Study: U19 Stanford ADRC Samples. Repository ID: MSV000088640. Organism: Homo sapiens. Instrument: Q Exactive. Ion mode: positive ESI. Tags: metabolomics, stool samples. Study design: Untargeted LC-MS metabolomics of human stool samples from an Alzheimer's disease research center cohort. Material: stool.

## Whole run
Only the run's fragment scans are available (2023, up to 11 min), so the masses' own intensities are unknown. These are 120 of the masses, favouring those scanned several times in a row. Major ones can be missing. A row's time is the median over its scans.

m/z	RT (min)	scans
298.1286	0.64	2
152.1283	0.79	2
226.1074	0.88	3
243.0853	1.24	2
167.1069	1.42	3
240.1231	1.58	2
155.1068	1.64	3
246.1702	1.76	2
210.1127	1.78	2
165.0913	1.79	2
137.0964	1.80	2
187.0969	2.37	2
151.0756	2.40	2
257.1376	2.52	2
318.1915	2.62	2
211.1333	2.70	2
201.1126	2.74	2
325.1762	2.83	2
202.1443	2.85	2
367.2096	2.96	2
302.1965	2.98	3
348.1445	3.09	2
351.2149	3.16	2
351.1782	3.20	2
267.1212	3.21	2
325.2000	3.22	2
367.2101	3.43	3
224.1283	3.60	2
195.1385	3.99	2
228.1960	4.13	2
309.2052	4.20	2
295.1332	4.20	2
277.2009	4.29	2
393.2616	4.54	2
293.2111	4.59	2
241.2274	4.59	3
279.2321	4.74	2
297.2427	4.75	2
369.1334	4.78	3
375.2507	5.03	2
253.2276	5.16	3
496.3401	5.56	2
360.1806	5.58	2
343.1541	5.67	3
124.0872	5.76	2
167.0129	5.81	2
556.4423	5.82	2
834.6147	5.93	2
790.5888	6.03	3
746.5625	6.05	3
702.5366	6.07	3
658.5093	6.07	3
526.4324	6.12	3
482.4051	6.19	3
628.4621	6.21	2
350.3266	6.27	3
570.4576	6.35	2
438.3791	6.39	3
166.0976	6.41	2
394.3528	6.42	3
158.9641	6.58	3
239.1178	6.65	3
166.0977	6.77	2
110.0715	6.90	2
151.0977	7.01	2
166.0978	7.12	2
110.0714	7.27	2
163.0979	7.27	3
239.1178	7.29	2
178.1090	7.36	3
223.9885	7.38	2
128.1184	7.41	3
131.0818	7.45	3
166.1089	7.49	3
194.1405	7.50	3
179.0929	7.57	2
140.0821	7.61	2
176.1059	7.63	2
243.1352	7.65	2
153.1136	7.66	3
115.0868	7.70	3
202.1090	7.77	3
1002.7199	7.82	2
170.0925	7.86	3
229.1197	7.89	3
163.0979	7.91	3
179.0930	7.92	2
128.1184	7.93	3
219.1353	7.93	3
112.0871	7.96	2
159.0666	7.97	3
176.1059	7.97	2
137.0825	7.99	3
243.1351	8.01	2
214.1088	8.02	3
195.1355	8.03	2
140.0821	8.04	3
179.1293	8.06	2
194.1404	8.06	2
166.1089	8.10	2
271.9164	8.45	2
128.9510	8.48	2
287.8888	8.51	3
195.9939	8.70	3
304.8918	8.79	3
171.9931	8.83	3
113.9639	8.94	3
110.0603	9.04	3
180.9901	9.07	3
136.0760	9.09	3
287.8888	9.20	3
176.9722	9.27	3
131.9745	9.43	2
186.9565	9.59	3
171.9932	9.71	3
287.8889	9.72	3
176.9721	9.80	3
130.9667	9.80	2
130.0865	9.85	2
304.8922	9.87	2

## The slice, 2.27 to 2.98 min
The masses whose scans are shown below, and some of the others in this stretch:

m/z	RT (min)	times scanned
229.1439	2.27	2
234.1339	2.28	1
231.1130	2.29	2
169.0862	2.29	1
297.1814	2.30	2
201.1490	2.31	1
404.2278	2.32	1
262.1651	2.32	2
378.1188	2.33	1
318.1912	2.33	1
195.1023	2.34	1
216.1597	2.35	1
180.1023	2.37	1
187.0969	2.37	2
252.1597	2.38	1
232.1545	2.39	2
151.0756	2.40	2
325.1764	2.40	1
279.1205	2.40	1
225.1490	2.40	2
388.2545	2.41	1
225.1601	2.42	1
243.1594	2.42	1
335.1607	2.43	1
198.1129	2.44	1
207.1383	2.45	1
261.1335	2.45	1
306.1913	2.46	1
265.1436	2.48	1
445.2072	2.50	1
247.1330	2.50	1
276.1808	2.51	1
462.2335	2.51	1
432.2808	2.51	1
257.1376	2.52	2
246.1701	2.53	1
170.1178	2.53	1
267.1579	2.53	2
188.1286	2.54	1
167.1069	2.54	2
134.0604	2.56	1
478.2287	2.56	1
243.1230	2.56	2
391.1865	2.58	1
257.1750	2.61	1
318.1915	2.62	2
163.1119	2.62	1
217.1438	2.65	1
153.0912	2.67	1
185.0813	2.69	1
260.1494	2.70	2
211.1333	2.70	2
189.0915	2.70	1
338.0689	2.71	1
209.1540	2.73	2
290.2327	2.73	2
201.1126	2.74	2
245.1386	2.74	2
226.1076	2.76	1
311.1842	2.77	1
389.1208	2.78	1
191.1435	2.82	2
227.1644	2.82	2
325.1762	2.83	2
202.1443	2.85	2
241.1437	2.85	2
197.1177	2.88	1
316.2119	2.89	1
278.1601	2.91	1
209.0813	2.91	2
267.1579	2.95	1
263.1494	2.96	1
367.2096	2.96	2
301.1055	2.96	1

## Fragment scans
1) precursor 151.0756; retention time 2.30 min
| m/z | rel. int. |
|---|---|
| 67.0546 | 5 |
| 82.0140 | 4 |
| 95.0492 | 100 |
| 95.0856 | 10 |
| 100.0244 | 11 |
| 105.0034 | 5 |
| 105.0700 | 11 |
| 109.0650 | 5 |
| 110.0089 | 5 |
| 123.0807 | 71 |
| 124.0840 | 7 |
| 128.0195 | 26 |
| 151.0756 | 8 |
Composition C9H11O2+; not identified further.
Peak formulas, by exact mass: 67.0546 C5H7+ loss of C4H4O2; 95.0492 C6H7O+ loss of C3H4O; 95.0856 C7H11+ loss of C2O2; 105.0700 C8H9+ loss of CH2O2; 109.0650 C7H9O+ loss of C2H2O; 123.0807 C8H11O+ loss of CO; 151.0756 C9H11O2+ precursor

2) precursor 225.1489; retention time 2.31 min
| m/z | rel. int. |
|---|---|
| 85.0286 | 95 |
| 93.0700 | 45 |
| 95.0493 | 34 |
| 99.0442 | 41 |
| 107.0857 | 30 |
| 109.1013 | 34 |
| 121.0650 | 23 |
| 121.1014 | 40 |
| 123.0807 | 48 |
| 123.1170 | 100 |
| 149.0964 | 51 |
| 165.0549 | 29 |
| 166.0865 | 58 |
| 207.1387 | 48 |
Ion C13H21O3+, likely [M+H]+ of C13H20O3; structure open.
Peak formulas, by exact mass: 85.0286 C4H5O2+ loss of C9H16O; 93.0700 C7H9+ loss of C6H12O3; 95.0493 C6H7O+ loss of C7H14O2; 99.0442 C5H7O2+ loss of C8H14O; 107.0857 C8H11+ loss of C5H10O3; 109.1013 C8H13+ loss of C5H8O3; 121.0650 C8H9O+ loss of C5H12O2; 121.1014 C9H13+ loss of C4H8O3; 123.0807 C8H11O+ loss of C5H10O2; 123.1170 C9H15+ loss of C4H6O3; 149.0964 C10H13O+ loss of C3H8O2; 207.1387 C13H19O2+ loss of H2O

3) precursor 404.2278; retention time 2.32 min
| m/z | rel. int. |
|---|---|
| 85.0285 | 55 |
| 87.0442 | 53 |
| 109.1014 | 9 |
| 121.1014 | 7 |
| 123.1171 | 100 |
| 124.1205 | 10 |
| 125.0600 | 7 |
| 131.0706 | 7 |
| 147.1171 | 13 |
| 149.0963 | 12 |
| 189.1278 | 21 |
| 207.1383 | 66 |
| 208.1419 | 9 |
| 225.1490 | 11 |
Ion C19H34NO8+, likely [M+NH4]+ of C19H30O8; structure open.
Peak formulas, by exact mass: 85.0285 C4H5O2+; 87.0442 C4H7O2+; 109.1014 C8H13+; 121.1014 C9H13+; 123.1171 C9H15+; 125.0600 C7H9O2+; 131.0706 C6H11O3+; 147.1171 C11H15+; 149.0963 C10H13O+; 189.1278 C13H17O+; 207.1383 C13H19O2+ loss of C6H15NO6; 225.1490 C13H21O3+ loss of C6H13NO5
Candidates for C19H30O8 [M+NH4]+, with the chance of each: CC(=O)C=C(O)C1=C(C)CC(OC2OC(CO)C(O)C(O)C2O)CC1(C)C, p=23%; CC(=O)C=CC12OC1(C)CC(OC1OC(CO)C(O)C(O)C1O)CC2(C)C, p=8%; Sonchuionoside C, CC(=O)C=CC1=C(C)C(O)C(OC2OC(CO)C(O)C(O)C2O)CC1(C)C, p=6%; Citroside A, CC(=O)C=C=C1C(C)(C)CC(O)CC1(C)OC1OC(CO)C(O)C(O)C1O, p=4%; none of these, p=59%

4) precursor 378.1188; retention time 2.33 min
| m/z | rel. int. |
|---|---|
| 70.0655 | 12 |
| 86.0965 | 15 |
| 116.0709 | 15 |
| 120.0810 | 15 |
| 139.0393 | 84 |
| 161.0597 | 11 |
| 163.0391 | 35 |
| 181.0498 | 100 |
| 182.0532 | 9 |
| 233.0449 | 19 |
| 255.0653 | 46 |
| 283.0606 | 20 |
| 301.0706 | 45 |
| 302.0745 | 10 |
Composition C18H20NO8+; not identified further.
Peak formulas, by exact mass: 139.0393 C7H7O3+; 161.0597 C10H9O2+; 163.0391 C9H7O3+; 181.0498 C9H9O4+ loss of C9H11NO4; 233.0449 C12H9O5+ loss of C6H11NO3; 255.0653 C15H11O4+ loss of C3H9NO4; 283.0606 C16H11O5+; 301.0706 C16H13O6+ loss of C2H7NO2

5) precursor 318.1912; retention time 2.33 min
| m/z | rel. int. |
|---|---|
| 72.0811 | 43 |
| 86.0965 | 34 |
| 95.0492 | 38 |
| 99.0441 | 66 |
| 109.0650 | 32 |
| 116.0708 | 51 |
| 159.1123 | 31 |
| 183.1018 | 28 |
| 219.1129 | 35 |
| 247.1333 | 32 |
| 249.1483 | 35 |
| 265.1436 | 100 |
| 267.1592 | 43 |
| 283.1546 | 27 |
Composition C15H28NO6+; not identified further.
Peak formulas, by exact mass: 95.0492 C6H7O+; 99.0441 C5H7O2+; 109.0650 C7H9O+; 183.1018 C10H15O3+ loss of C5H13NO3; 247.1333 C15H19O3+; 265.1436 C15H21O4+ loss of 2 H2O + NH3; 283.1546 C15H23O5+ loss of H2O + NH3

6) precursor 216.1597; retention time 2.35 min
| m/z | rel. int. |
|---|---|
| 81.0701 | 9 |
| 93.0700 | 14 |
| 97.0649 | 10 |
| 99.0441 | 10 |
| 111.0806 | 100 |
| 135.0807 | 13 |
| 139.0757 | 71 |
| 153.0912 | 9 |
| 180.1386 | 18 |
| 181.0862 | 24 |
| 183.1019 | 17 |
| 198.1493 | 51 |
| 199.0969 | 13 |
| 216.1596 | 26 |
Composition C11H22NO3+; not identified further.
Peak formulas, by exact mass: 81.0701 C6H9+ loss of C5H13NO3; 93.0700 C7H9+; 97.0649 C6H9O+ loss of C5H13NO2; 99.0441 C5H7O2+ loss of C6H15NO; 111.0806 C7H11O+ loss of C4H11NO2; 135.0807 C9H11O+; 139.0757 C8H11O2+; 153.0912 C9H13O2+; 180.1386 C11H18NO+ loss of 2 H2O; 198.1493 C11H20NO2+ loss of H2O; 216.1596 C11H22NO3+ precursor

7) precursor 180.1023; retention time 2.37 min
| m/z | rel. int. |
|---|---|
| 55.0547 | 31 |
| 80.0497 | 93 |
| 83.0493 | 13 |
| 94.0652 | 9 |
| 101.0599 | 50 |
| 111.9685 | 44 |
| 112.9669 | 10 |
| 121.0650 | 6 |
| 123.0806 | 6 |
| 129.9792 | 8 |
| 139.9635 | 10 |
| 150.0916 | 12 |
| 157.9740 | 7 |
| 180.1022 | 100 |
Composition C10H14NO2+; not identified further.
Peak formulas, by exact mass: 55.0547 C4H7+ loss of C6H7NO2; 80.0497 C5H6N+ loss of C5H8O2; 83.0493 C5H7O+ loss of C5H7NO; 94.0652 C6H8N+ loss of C4H6O2; 101.0599 C5H9O2+ loss of C5H5N; 121.0650 C8H9O+ loss of C2H5NO; 123.0806 C8H11O+ loss of C2H3NO; 150.0916 C9H12NO+ loss of CH2O; 180.1022 C10H14NO2+ precursor
Candidates for C10H14NO2 [M]+, with the chance of each: carboxybutylpyridinium, O=C(O)CCCC[n+]1ccccc1, p=12%; none of these, p=88%

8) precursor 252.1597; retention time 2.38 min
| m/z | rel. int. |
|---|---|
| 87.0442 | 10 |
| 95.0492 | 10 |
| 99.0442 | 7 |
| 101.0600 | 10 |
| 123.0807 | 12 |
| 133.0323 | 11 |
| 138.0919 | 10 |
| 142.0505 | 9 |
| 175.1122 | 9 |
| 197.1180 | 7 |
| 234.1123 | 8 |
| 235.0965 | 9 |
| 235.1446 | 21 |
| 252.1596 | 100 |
Tentative composition C14H22NO3+.
Peak formulas, by exact mass: 87.0442 C4H7O2+ loss of C10H15NO; 95.0492 C6H7O+ loss of C8H15NO2; 99.0442 C5H7O2+ loss of C9H15NO; 101.0600 C5H9O2+ loss of C9H13NO; 123.0807 C8H11O+ loss of C6H11NO2; 138.0919 C8H12NO+ loss of C6H10O2; 142.0505 C6H8NO3+ loss of C8H14; 175.1122 C12H15O+ loss of C2H7NO2; 197.1180 C11H17O3+ loss of C3H5N; 252.1596 C14H22NO3+ precursor

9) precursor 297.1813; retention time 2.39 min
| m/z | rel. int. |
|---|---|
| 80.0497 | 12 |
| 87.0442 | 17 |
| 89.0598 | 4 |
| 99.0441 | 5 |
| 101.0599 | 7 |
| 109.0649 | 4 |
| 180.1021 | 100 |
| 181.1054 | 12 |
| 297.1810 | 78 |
Composition C15H25N2O4+; not identified further.
Peak formulas, by exact mass: 80.0497 C5H6N+; 87.0442 C4H7O2+; 99.0441 C5H7O2+ loss of C10H18N2O2; 101.0599 C5H9O2+ loss of C10H16N2O2; 109.0649 C7H9O+ loss of C8H16N2O3; 180.1021 C10H14NO2+ loss of C5H11NO2; 297.1810 C15H25N2O4+ precursor

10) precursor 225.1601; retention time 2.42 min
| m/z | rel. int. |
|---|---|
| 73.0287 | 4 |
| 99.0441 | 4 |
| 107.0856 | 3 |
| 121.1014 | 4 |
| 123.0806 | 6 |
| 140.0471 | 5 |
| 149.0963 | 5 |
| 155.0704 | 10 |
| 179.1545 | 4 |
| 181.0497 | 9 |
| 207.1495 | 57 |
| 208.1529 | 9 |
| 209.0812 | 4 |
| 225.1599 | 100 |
Ion C12H21N2O2+, likely [M+H]+ of C12H20N2O2; structure open.
Peak formulas, by exact mass: 73.0287 C3H5O2+ loss of C9H16N2; 99.0441 C5H7O2+ loss of C7H14N2; 107.0856 C8H11+ loss of C4H10N2O2; 121.1014 C9H13+ loss of C3H8N2O2; 123.0806 C8H11O+ loss of C4H10N2O; 149.0963 C10H13O+ loss of C2H8N2O; 179.1545 C11H19N2+ loss of CH2O2; 207.1495 C12H19N2O+ loss of H2O; 225.1599 C12H21N2O2+ precursor

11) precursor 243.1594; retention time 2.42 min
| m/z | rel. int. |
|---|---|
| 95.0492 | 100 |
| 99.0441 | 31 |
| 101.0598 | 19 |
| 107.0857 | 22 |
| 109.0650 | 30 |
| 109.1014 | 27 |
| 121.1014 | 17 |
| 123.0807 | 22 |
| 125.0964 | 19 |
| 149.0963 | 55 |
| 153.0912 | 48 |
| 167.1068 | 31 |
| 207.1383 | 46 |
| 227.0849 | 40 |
Composition C13H23O4+; not identified further.
Peak formulas, by exact mass: 95.0492 C6H7O+ loss of C7H16O3; 99.0441 C5H7O2+ loss of C8H16O2; 101.0598 C5H9O2+ loss of C8H14O2; 107.0857 C8H11+ loss of C5H12O4; 109.0650 C7H9O+ loss of C6H14O3; 109.1014 C8H13+ loss of C5H10O4; 121.1014 C9H13+ loss of C4H10O4; 123.0807 C8H11O+ loss of C5H12O3; 125.0964 C8H13O+ loss of C5H10O3; 149.0963 C10H13O+; 153.0912 C9H13O2+ loss of C4H10O2; 167.1068 C10H15O2+ loss of C3H8O2; 207.1383 C13H19O2+ loss of 2 H2O

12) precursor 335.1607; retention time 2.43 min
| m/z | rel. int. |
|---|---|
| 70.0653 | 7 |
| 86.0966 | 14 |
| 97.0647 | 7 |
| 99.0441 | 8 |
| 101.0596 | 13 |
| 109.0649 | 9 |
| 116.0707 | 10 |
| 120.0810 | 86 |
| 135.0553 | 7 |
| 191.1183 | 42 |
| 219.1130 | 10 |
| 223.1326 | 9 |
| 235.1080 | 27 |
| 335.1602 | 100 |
Tentative composition C17H23N2O5+.
Peak formulas, by exact mass: 70.0653 C4H8N+; 86.0966 C5H12N+; 97.0647 C6H9O+; 99.0441 C5H7O2+; 101.0596 C5H9O2+; 109.0649 C7H9O+; 116.0707 C5H10NO2+; 120.0810 C8H10N+; 135.0553 C7H7N2O+; 191.1183 C11H15N2O+ loss of C6H8O4; 219.1130 C12H15N2O2+ loss of C5H8O3; 223.1326 C13H19O3+ loss of C4H4N2O2; 235.1080 C12H15N2O3+ loss of C5H8O2; 335.1602 C17H23N2O5+ precursor

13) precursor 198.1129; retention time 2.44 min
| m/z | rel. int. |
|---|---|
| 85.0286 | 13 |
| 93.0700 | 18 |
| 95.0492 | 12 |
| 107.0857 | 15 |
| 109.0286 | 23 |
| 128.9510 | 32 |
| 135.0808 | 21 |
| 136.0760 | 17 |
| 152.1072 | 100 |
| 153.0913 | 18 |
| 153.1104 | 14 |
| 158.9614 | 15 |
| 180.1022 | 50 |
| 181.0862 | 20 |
Composition C10H16NO3+; not identified further.
Peak formulas, by exact mass: 85.0286 C4H5O2+ loss of C6H11NO; 93.0700 C7H9+ loss of C3H7NO3; 95.0492 C6H7O+ loss of C4H9NO2; 107.0857 C8H11+ loss of C2H5NO3; 109.0286 C6H5O2+ loss of C4H11NO; 135.0808 C9H11O+ loss of CH5NO2; 136.0760 C8H10NO+ loss of C2H6O2; 152.1072 C9H14NO+ loss of CH2O2; 153.0913 C9H13O2+ loss of CH3NO; 180.1022 C10H14NO2+ loss of H2O; 181.0862 C10H13O3+ loss of NH3

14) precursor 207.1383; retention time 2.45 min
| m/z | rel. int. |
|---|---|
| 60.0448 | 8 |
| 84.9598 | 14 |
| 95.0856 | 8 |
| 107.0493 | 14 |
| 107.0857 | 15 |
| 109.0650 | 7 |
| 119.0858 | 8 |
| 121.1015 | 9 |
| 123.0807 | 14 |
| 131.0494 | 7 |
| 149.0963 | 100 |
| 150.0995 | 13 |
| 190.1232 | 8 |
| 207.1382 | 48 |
Appears at about the same time as scan 2, and together they fit one molecule, C13H20O3, as [M+H]+ there and [M+H-H2O]+ here. The ion is then C13H19O2+.
Peak formulas, by exact mass: 95.0856 C7H11+ loss of C6H8O2; 107.0493 C7H7O+ loss of C6H12O; 107.0857 C8H11+ loss of C5H8O2; 109.0650 C7H9O+ loss of C6H10O; 119.0858 C9H11+ loss of C4H8O2; 121.1015 C9H13+ loss of C4H6O2; 123.0807 C8H11O+ loss of C5H8O; 149.0963 C10H13O+ loss of C3H6O; 207.1382 C13H19O2+ precursor

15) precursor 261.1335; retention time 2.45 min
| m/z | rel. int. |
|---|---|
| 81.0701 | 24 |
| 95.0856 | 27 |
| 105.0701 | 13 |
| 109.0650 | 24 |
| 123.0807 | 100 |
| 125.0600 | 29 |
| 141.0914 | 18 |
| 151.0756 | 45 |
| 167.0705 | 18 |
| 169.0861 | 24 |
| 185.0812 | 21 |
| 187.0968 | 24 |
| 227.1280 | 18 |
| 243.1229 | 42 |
Composition C12H21O6+; not identified further.
Peak formulas, by exact mass: 81.0701 C6H9+ loss of C6H12O6; 95.0856 C7H11+ loss of C5H10O6; 105.0701 C8H9+; 109.0650 C7H9O+ loss of C5H12O5; 123.0807 C8H11O+ loss of C4H10O5; 125.0600 C7H9O2+ loss of C5H12O4; 141.0914 C8H13O2+ loss of C4H8O4; 151.0756 C9H11O2+; 167.0705 C9H11O3+; 169.0861 C9H13O3+ loss of C3H8O3; 185.0812 C9H13O4+ loss of C3H8O2; 187.0968 C9H15O4+ loss of C3H6O2; 243.1229 C12H19O5+ loss of H2O

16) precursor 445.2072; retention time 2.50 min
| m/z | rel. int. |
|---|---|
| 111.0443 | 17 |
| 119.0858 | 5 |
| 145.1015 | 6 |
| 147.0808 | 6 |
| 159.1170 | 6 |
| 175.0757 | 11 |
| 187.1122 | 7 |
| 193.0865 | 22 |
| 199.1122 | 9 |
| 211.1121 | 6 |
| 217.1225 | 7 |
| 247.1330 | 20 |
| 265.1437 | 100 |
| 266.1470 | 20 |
Level 2: C21H32O10 | [M+H]+ | CC(C=CC1(O)C2(C)COC1(C)CC(OC1OC(CO)C(O)C(O)C1O)C2)=CC(=O)O Isomers are not excluded.
Peak formulas, by exact mass: 111.0443 C6H7O2+; 119.0858 C9H11+; 145.1015 C11H13+; 147.0808 C10H11O+; 159.1170 C12H15+; 175.0757 C11H11O2+; 187.1122 C13H15O+; 193.0865 C11H13O3+; 199.1122 C14H15O+; 211.1121 C15H15O+; 217.1225 C14H17O2+; 247.1330 C15H19O3+ loss of C6H14O7; 265.1437 C15H21O4+ loss of C6H12O6

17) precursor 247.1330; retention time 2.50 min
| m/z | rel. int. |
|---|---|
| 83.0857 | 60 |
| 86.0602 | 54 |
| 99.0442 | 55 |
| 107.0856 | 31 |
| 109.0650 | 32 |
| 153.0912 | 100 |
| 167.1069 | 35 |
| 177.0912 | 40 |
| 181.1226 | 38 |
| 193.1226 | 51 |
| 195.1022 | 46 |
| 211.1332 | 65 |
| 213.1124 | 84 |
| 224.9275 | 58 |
Composition C15H19O3+; not identified further.
Peak formulas, by exact mass: 83.0857 C6H11+ loss of C9H8O3; 99.0442 C5H7O2+ loss of C10H12O; 107.0856 C8H11+ loss of C7H8O3; 109.0650 C7H9O+ loss of C8H10O2; 153.0912 C9H13O2+ loss of C6H6O; 167.1069 C10H15O2+ loss of C5H4O; 177.0912 C11H13O2+ loss of C4H6O; 181.1226 C11H17O2+ loss of C4H2O; 193.1226 C12H17O2+ loss of C3H2O; 195.1022 C11H15O3+ loss of C4H4

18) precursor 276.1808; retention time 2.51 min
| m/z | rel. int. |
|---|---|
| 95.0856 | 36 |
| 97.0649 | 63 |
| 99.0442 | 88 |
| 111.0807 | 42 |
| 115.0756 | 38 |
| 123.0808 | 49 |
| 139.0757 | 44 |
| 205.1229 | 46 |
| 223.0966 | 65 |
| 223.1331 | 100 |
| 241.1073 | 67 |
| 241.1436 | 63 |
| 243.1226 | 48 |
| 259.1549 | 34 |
Composition C13H26NO5+; not identified further.
Peak formulas, by exact mass: 95.0856 C7H11+ loss of C6H15NO5; 97.0649 C6H9O+ loss of C7H17NO4; 99.0442 C5H7O2+ loss of C8H19NO3; 111.0807 C7H11O+ loss of C6H15NO4; 115.0756 C6H11O2+ loss of C7H15NO3; 123.0808 C8H11O+; 139.0757 C8H11O2+; 205.1229 C13H17O2+; 223.1331 C13H19O3+ loss of 2 H2O + NH3; 241.1436 C13H21O4+ loss of H2O + NH3; 259.1549 C13H23O5+ loss of NH3

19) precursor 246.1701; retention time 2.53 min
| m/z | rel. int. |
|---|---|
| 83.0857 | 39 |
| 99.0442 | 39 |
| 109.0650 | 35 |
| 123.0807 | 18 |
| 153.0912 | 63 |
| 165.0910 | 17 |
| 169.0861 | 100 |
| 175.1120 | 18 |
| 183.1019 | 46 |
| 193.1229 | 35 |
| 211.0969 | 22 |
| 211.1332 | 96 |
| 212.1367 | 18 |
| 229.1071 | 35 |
Ion C12H24NO4+, likely [M+NH4]+ of C12H20O4; structure open.
Peak formulas, by exact mass: 83.0857 C6H11+ loss of C6H13NO4; 99.0442 C5H7O2+ loss of C7H17NO2; 109.0650 C7H9O+; 123.0807 C8H11O+; 153.0912 C9H13O2+; 165.0910 C10H13O2+; 169.0861 C9H13O3+; 175.1120 C12H15O+; 183.1019 C10H15O3+; 193.1229 C12H17O2+ loss of 2 H2O + NH3; 211.1332 C12H19O3+ loss of H2O + NH3

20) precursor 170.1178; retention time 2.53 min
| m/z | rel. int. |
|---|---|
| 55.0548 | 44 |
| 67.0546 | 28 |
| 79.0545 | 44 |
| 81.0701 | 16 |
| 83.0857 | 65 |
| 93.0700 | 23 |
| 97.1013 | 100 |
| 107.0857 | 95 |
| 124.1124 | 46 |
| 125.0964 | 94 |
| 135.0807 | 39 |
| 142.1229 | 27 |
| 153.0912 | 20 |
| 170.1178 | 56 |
Composition C9H16NO2+; not identified further.
Peak formulas, by exact mass: 55.0548 C4H7+ loss of C5H9NO2; 67.0546 C5H7+ loss of C4H9NO2; 79.0545 C6H7+ loss of C3H9NO2; 81.0701 C6H9+ loss of C3H7NO2; 83.0857 C6H11+ loss of C3H5NO2; 93.0700 C7H9+ loss of C2H7NO2; 97.1013 C7H13+ loss of C2H3NO2; 107.0857 C8H11+ loss of CH5NO2; 124.1124 C8H14N+ loss of CH2O2; 125.0964 C8H13O+ loss of CH3NO; 135.0807 C9H11O+ loss of H2O + NH3; 142.1229 C8H16NO+ loss of CO; 153.0912 C9H13O2+ loss of NH3; 170.1178 C9H16NO2+ precursor

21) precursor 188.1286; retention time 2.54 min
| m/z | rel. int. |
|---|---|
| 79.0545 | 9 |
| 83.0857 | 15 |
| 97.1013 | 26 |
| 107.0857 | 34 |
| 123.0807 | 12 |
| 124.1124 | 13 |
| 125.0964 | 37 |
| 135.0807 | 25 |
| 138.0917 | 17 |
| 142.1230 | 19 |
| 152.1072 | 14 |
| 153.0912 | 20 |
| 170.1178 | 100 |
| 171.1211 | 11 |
Tentatively 9-amino-9-oxononanoic acid, NC(=O)CCCCCCCC(=O)O (C9H17NO3, [M+H]+). Class: Fatty Acyls.
Peak formulas, by exact mass: 79.0545 C6H7+; 83.0857 C6H11+ loss of C3H7NO3; 97.1013 C7H13+ loss of C2H5NO3; 107.0857 C8H11+; 123.0807 C8H11O+; 124.1124 C8H14N+ loss of CH2O2 + H2O; 125.0964 C8H13O+ loss of CH5NO2; 135.0807 C9H11O+ loss of 2 H2O + NH3; 138.0917 C8H12NO+; 142.1230 C8H16NO+ loss of CH2O2; 152.1072 C9H14NO+ loss of 2 H2O; 153.0912 C9H13O2+ loss of H2O + NH3; 170.1178 C9H16NO2+ loss of H2O
Candidates for C9H17NO3 [M+H]+, with the chance of each: 9-amino-9-oxononanoic acid, NC(=O)CCCCCCCC(=O)O, p=51%; 8-amino-7-oxononanoic acid, CC(N)C(=O)CCCCCC(=O)O, p=7%; 8-amino-2-methyl-8-oxooctanoic acid, CC(CCCCCC(N)=O)C(=O)O, p=5%; none of these, p=37%

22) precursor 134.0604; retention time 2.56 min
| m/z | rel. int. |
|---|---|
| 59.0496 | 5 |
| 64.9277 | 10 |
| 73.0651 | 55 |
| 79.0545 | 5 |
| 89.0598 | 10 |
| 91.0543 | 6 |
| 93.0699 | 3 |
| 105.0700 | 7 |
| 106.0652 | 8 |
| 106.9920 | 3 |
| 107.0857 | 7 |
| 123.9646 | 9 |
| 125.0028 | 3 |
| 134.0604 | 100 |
Tentative composition C8H8NO+. Another ion of the same compound would help confirm this.

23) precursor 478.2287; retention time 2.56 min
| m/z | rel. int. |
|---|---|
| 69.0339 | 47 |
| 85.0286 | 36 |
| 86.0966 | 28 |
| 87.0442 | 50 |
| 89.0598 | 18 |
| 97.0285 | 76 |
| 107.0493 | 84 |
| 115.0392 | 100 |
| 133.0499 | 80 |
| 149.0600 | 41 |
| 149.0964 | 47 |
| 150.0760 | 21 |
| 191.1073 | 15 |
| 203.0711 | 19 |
Composition C21H36NO11+; not identified further. Class: Fatty Acyls.
Peak formulas, by exact mass: 69.0339 C4H5O+; 85.0286 C4H5O2+; 87.0442 C4H7O2+; 89.0598 C4H9O2+; 97.0285 C5H5O2+; 107.0493 C7H7O+; 115.0392 C5H7O3+; 133.0499 C5H9O4+; 149.0600 C9H9O2+; 149.0964 C10H13O+; 150.0760 C5H12NO4+; 191.1073 C12H15O2+; 203.0711 C12H11O3+

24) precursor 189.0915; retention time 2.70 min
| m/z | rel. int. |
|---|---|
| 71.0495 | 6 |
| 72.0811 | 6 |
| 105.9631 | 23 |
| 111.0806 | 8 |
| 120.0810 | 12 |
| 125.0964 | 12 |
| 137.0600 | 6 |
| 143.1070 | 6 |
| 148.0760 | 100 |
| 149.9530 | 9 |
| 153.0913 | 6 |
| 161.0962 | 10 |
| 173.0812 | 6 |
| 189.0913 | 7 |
Small ions: 125.0964 C8H13O+, 120.0810 C8H10N+, 111.0806 C7H11O+, 72.0811 C4H10N+, 71.0495 C4H7O+.

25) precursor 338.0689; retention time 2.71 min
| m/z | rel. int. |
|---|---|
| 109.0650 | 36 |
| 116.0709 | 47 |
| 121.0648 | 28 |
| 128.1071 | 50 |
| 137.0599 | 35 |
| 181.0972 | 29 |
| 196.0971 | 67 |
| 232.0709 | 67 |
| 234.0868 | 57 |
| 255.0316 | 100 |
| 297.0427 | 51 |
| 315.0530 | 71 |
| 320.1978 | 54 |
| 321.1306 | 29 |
Small ions: 128.1071 C7H14NO+, 121.0648 C8H9O+, 116.0709 C5H10NO2+, 109.0650 C7H9O+.

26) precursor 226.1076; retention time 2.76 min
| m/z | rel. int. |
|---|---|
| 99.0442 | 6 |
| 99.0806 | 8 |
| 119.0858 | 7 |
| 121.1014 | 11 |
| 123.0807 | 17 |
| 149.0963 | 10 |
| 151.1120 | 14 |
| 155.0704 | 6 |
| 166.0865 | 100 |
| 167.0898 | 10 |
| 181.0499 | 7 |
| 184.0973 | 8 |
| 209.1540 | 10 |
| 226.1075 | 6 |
Ion C11H16NO4+, likely [M+H]+ of C11H15NO4; structure open.
Peak formulas, by exact mass: 99.0442 C5H7O2+ loss of C6H9NO2; 99.0806 C6H11O+ loss of C5H5NO3; 119.0858 C9H11+ loss of C2H5NO4; 121.1014 C9H13+ loss of C2H3NO4; 123.0807 C8H11O+ loss of C3H5NO3; 149.0963 C10H13O+ loss of CH3NO3; 151.1120 C10H15O+ loss of CHNO3; 155.0704 C8H11O3+ loss of C3H5NO; 166.0865 C9H12NO2+ loss of C2H4O2; 181.0499 C9H9O4+ loss of C2H7N; 184.0973 C9H14NO3+ loss of C2H2O; 226.1075 C11H16NO4+ precursor

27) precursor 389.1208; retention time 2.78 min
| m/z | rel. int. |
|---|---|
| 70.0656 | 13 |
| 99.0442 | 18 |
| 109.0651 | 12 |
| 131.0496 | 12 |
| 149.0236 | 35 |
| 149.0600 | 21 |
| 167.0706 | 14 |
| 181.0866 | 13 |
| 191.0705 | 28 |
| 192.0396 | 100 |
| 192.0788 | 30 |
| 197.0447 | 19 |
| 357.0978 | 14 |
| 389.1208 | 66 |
Small ions: 109.0651 C7H9O+, 99.0442 C5H7O2+, 70.0656 C4H8N+.

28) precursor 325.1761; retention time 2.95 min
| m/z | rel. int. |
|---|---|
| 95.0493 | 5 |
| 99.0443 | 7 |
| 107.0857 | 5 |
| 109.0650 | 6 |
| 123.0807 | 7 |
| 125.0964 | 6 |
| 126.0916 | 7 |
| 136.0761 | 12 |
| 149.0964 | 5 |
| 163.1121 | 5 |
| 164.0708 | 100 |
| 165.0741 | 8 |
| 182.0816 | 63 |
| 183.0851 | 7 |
Tentative composition C16H25N2O5+. This spectrum alone may not be enough to confirm it.
Peak formulas, by exact mass: 95.0493 C6H7O+; 99.0443 C5H7O2+; 107.0857 C8H11+; 109.0650 C7H9O+; 123.0807 C8H11O+; 125.0964 C8H13O+; 126.0916 C7H12NO+ loss of C9H13NO4; 136.0761 C8H10NO+ loss of C8H15NO4; 149.0964 C10H13O+ loss of C6H12N2O4; 163.1121 C11H15O+ loss of C5H10N2O4; 164.0708 C9H10NO2+ loss of C7H15NO3; 182.0816 C9H12NO3+ loss of C7H13NO2

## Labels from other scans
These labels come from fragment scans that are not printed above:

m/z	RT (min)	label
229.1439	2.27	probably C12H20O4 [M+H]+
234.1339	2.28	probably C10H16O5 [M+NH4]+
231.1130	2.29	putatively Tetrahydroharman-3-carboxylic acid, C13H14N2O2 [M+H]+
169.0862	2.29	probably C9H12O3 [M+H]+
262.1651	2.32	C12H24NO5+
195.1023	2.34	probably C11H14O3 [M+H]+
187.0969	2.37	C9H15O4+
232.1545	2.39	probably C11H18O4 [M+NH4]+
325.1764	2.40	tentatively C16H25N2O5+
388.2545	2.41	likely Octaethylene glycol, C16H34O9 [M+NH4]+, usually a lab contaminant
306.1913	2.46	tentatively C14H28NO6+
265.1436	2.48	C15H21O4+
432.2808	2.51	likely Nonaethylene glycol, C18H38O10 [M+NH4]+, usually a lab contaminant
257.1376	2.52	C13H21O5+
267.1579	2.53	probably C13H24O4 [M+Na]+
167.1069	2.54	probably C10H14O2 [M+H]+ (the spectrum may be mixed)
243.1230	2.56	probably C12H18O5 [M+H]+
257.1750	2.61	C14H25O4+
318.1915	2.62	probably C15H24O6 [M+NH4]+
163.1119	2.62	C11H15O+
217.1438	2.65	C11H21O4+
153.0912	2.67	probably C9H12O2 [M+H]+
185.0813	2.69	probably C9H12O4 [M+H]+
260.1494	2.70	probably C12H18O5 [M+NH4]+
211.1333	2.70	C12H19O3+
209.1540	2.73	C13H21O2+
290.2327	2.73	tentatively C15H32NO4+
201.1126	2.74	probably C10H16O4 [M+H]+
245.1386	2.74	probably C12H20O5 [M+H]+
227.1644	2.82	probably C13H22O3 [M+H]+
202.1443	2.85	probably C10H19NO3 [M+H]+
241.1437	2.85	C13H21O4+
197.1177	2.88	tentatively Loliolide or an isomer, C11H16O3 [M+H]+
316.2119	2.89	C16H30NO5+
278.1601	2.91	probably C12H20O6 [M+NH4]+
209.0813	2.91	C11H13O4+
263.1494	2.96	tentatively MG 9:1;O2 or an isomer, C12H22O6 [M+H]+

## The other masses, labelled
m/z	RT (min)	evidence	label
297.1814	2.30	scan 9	C15H25N2O4+
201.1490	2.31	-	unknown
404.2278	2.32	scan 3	probably C19H30O8 [M+NH4]+
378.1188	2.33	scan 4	C18H20NO8+
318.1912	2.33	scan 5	C15H28NO6+
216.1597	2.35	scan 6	C11H22NO3+
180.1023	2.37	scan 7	C10H14NO2+
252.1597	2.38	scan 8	tentatively C14H22NO3+
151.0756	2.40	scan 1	C9H11O2+
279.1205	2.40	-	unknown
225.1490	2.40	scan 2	probably C13H20O3 [M+H]+
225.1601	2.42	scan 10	probably C12H20N2O2 [M+H]+
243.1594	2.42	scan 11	C13H23O4+
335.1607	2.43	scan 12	tentatively C17H23N2O5+
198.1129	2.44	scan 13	C10H16NO3+
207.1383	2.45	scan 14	C13H19O2+
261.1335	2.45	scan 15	C12H21O6+
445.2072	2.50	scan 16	putatively CC(C=CC1(O)C2(C)COC1(C)CC(OC1OC(CO)C(O)C(O)C1O)C2)=CC(=O)O or an isomer, C21H32O10 [M+H]+
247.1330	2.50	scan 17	C15H19O3+
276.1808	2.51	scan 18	C13H26NO5+
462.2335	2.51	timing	probably [M+NH4]+ of the molecule that gives 445.2072 (C21H32O10)
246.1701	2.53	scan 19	probably C12H20O4 [M+NH4]+
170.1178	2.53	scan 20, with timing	probably [M+H-H2O]+ of the molecule that gives 188.1286 (tentatively 9-amino-9-oxononanoic acid)
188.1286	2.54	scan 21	tentatively 9-amino-9-oxononanoic acid, C9H17NO3 [M+H]+
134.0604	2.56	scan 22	tentatively C8H8NO+
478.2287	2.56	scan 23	C21H36NO11+
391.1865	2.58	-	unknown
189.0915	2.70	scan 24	unknown
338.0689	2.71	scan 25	unknown
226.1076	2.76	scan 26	probably C11H15NO4 [M+H]+
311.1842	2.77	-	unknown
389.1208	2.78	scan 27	unknown
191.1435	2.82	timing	probably [M+H-2H2O]+ of the molecule that gives 227.1644 (C13H22O3)
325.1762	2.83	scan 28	tentatively C16H25N2O5+
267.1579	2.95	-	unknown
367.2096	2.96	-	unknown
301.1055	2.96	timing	probably [M+K]+ of the molecule that gives 263.1494 (tentatively MG 9:1;O2 or an isomer)

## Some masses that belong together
- At 2.50 min, 2 masses probably come from one molecule, putatively CC(C=CC1(O)C2(C)COC1(C)CC(OC1OC(CO)C(O)C(O)C1O)C2)=CC(=O)O or an isomer (C21H32O10): 445.2072 [M+H]+ and 462.2335 [M+NH4]+.
- At 2.54 min, 2 masses probably come from one molecule, tentatively 9-amino-9-oxononanoic acid (C9H17NO3): 188.1286 [M+H]+ and 170.1178 [M+H-H2O]+.
- At 2.82 min, 2 masses probably come from one molecule, C13H22O3: 227.1644 [M+H]+ and 191.1435 [M+H-2H2O]+.
- At 2.96 min, 2 masses probably come from one molecule, tentatively MG 9:1;O2 or an isomer (C12H22O6): 263.1494 [M+H]+ and 301.1055 [M+K]+.